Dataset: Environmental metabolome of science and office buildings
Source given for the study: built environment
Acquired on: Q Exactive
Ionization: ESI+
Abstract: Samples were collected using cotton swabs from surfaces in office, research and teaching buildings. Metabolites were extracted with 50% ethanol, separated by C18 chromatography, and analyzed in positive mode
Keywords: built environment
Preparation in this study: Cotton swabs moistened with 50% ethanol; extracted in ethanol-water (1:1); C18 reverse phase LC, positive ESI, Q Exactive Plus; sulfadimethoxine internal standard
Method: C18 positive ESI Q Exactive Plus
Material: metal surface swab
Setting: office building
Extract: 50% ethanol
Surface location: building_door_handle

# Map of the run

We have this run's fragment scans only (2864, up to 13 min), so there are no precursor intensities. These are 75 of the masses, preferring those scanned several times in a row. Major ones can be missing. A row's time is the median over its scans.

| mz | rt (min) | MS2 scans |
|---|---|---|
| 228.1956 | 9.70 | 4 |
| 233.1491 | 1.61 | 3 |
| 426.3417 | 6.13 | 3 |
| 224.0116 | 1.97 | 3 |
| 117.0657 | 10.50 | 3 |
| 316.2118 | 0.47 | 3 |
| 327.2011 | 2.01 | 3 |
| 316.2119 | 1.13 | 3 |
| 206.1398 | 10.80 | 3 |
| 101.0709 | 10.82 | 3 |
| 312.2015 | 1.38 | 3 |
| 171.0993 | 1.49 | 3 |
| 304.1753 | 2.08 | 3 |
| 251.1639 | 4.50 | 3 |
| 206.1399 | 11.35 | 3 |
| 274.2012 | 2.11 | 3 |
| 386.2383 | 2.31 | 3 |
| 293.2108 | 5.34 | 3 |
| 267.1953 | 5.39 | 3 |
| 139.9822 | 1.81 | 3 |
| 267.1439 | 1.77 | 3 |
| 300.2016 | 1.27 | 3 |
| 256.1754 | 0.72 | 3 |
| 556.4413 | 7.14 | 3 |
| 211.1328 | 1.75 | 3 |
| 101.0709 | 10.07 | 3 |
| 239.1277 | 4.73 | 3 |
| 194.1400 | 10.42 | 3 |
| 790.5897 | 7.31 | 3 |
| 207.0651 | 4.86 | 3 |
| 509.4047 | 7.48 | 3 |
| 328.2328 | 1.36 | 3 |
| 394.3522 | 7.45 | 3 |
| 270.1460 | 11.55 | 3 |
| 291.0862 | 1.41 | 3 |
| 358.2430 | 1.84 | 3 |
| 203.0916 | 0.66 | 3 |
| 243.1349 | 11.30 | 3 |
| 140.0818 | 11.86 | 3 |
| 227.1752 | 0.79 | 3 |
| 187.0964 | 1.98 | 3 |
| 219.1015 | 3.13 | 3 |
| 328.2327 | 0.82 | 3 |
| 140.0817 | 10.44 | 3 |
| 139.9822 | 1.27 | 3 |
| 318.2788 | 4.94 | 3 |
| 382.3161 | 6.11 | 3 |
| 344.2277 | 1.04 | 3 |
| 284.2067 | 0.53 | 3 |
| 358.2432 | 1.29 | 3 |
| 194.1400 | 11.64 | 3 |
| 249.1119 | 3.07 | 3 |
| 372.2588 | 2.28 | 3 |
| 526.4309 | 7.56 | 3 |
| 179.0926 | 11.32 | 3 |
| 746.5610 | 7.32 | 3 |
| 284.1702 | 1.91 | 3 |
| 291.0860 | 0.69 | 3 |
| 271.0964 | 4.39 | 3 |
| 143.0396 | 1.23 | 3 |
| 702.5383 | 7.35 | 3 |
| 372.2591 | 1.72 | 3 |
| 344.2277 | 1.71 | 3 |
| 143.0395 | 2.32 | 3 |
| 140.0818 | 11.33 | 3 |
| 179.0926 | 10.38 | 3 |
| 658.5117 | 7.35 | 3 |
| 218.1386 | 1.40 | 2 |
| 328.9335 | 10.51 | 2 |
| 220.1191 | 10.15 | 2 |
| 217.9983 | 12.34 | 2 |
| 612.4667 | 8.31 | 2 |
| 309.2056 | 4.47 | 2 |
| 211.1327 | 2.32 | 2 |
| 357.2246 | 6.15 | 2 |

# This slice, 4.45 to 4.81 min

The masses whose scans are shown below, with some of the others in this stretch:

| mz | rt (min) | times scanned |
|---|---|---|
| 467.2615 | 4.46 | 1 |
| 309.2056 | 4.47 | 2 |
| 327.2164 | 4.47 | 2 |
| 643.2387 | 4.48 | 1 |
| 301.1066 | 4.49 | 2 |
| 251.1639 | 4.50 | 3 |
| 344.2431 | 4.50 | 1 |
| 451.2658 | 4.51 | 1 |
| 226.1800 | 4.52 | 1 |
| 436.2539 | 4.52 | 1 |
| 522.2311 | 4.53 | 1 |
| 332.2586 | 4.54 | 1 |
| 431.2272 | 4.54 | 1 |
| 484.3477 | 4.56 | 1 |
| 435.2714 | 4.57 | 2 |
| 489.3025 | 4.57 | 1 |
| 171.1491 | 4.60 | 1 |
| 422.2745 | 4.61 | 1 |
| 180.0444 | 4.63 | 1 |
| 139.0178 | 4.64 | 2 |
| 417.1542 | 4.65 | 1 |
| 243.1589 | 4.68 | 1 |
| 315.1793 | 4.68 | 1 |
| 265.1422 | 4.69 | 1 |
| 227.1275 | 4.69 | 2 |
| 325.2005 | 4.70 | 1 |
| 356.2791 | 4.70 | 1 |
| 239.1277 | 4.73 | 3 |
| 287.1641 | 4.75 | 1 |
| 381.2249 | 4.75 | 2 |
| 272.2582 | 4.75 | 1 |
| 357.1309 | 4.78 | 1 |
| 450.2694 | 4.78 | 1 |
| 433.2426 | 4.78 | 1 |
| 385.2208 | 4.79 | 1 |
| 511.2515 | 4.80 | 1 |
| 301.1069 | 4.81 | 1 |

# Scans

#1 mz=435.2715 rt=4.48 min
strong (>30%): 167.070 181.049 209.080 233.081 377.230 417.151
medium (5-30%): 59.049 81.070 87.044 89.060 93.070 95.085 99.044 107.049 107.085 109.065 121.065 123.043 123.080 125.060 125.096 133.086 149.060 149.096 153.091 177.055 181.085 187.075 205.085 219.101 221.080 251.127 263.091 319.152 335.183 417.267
Low-mass fragments fit 167.070 C9H11O3+, 125.096 C8H13O+, 89.060 C4H9O2+, 87.044 C4H7O2+, 59.049 C3H7O+. Commonly read as 89.060 (polyethylene glycol unit), though other structures fit. Candidate ion formulas, none certain: C23H40NaO6+, score 0.10. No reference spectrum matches.

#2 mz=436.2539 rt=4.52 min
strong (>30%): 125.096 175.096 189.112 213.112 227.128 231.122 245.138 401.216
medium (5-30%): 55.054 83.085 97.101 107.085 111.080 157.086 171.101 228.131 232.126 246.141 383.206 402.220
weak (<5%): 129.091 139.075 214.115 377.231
Mass differences fit H2O + NH3 to 401.216. Ion formula probably C20H38NO9+.

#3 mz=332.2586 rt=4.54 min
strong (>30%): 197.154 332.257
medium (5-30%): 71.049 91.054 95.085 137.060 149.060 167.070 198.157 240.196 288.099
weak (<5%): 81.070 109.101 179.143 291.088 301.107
Composition C21H34NO2+; not identified further. Class: Benzene and substituted derivatives.

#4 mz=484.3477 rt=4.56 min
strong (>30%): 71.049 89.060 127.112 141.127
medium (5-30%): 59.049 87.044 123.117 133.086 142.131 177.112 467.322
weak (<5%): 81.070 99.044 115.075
Mass differences fit NH3 to 467.322. Ion formula probably C23H50NO9+.

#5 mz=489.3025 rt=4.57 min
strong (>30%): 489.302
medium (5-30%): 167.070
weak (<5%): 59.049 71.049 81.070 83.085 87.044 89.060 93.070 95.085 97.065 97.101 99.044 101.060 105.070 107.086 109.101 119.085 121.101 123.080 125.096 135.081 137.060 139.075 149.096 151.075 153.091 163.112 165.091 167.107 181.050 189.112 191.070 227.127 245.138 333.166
Low-mass fragments fit 167.070 C9H11O3+, 125.096 C8H13O+, 107.086 C8H11+, 97.101 C7H13+, 59.049 C3H7O+. Candidate ion formulas, none certain: C29H45O4S+, score 0.34. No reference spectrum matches.

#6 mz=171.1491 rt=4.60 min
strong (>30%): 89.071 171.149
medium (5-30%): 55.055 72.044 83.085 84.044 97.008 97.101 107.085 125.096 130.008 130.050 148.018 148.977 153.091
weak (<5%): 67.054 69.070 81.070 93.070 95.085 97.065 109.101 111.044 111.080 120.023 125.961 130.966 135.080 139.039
C9H19N2O+; most likely C9H18N2O as [M+H]+. No structure assigned.
Chance of each structure for C9H18N2O [M+H]+: 3-Cyclohexyl-1,1-dimethylurea, CN(C)C(=O)NC1CCCCC1, p=0.14; not listed, p=0.86

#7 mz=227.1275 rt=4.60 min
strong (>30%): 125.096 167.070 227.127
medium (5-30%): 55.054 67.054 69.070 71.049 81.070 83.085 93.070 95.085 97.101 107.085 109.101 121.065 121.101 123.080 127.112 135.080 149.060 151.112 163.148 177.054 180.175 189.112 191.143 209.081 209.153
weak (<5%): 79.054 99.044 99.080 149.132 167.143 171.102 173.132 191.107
Composition C12H19O4+; not identified further. May be an in-source fragment.

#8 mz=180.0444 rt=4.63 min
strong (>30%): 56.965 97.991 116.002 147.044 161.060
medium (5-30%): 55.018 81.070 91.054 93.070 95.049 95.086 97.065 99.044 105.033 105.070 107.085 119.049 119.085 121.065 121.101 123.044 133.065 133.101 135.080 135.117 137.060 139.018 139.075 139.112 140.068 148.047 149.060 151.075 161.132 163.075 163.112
Probably not a sample metabolite as such: calcium adduct ion, CaC6H10N3O+. This scan alone may not settle the call.

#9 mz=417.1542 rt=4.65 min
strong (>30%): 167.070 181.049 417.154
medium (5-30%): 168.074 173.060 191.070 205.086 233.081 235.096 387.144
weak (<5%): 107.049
Composition C22H25O8+; not identified further. Class: Furanoid lignans.

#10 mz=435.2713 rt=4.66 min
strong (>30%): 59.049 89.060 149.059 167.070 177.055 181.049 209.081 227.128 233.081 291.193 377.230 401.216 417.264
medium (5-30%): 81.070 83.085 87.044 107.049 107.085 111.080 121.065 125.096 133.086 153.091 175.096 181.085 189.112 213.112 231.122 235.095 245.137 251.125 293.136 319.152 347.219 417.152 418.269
Low-mass fragments fit 167.070 C9H11O3+, 125.096 C8H13O+, 89.060 C4H9O2+, 87.044 C4H7O2+, 59.049 C3H7O+. Commonly read as 89.060 (polyethylene glycol unit), though other structures fit. No formula scored well. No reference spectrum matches.

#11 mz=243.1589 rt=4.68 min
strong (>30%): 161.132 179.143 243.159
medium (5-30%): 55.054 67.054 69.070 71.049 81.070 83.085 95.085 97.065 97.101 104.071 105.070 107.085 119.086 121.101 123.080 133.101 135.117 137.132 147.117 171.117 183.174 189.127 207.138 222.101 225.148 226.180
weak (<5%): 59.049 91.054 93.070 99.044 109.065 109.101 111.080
Mass differences fit H2O to 225.148, 2 H2O to 207.138, 3 H2O to 189.127, CH2O2 + H2O to 179.143. C13H23O4+; most likely C13H22O4 as [M+H]+. No structure assigned. Class: Fatty Acyls.

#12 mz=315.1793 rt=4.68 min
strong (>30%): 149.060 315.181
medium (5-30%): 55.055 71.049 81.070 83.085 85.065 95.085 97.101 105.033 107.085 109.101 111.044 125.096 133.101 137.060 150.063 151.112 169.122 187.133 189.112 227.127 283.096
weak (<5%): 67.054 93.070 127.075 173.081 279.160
Ion formula probably C16H27O6+. This scan alone may not settle the call.

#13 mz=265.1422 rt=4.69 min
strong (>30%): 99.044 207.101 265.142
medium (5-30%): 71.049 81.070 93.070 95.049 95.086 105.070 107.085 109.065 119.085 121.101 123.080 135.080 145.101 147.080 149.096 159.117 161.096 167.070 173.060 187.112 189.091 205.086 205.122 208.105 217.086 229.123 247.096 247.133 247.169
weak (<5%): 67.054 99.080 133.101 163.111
Mass differences fit H2O to 247.133. Low-mass fragments fit 147.080 C10H11O+, 109.065 C7H9O+, 99.044 C5H7O2+, 95.086 C7H11+, 81.070 C6H9+. Candidate ion formulas, none certain: C10H22ClN4O2+, score 0.11. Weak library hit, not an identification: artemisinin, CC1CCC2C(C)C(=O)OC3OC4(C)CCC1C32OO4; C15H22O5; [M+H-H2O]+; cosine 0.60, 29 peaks. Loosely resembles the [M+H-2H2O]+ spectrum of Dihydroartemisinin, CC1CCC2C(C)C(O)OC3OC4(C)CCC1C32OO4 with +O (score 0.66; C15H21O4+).

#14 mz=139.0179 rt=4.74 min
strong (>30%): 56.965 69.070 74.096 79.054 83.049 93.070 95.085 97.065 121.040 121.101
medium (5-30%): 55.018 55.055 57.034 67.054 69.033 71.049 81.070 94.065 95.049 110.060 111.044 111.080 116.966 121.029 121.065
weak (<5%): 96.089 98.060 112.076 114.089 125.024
Low-mass fragments fit 57.034 C3H5O+, 55.055 C4H7+. No formula scored well. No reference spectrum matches.

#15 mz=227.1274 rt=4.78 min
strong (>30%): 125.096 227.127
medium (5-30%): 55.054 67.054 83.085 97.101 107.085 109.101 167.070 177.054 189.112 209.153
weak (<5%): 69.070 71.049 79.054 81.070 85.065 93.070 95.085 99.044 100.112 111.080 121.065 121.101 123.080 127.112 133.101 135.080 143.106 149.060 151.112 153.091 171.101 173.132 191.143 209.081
Composition C12H19O4+; not identified further. May be an in-source fragment.

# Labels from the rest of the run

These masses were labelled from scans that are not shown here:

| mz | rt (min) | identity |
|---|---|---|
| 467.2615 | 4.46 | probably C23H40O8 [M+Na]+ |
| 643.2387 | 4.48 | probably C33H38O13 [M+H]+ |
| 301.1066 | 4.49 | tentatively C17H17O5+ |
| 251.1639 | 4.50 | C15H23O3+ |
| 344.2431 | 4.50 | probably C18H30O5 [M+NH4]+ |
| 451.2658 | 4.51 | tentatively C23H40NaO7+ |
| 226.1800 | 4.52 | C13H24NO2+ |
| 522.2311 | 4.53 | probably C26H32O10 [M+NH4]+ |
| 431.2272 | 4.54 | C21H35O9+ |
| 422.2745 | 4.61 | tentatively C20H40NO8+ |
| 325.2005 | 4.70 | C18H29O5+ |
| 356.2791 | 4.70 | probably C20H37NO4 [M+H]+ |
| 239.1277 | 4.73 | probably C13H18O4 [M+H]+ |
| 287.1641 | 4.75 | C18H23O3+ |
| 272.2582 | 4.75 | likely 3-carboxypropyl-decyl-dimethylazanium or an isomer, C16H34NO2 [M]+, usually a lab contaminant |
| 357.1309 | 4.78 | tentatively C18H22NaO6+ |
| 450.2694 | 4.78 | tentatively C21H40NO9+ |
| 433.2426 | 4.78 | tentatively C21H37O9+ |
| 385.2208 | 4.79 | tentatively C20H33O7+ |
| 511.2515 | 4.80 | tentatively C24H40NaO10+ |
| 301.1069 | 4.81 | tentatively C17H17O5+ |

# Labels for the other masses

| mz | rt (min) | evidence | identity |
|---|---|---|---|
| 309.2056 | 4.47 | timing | probably [M+H-H2O]+ of the molecule that gives 344.2431 (C18H30O5) |
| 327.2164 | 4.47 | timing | probably [M+H]+ of the molecule that gives 344.2431 (C18H30O5) |
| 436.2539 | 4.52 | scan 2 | tentatively C20H38NO9+ |
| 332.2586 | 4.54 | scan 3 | C21H34NO2+ |
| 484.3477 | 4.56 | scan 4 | tentatively C23H50NO9+ |
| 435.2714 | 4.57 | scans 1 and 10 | not assigned |
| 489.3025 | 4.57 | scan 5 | not assigned |
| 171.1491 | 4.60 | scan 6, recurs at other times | probably C9H18N2O [M+H]+ (perhaps background, or a peak's tail) |
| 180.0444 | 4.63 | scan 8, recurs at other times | probably a calcium adduct ion (perhaps background, or a peak's tail) |
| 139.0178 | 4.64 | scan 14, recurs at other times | not assigned (perhaps background, or a peak's tail) |
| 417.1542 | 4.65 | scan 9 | C22H25O8+ |
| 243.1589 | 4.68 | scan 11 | probably C13H22O4 [M+H]+ |
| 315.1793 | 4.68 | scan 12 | tentatively C16H27O6+ |
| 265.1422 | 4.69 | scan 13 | not assigned |
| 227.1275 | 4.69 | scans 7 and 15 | C12H19O4+ |
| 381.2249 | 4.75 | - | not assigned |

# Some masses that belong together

- At 4.50 min, 3 masses probably come from one molecule, C18H30O5: 344.2431 [M+NH4]+, 327.2164 [M+H]+ and 309.2056 [M+H-H2O]+.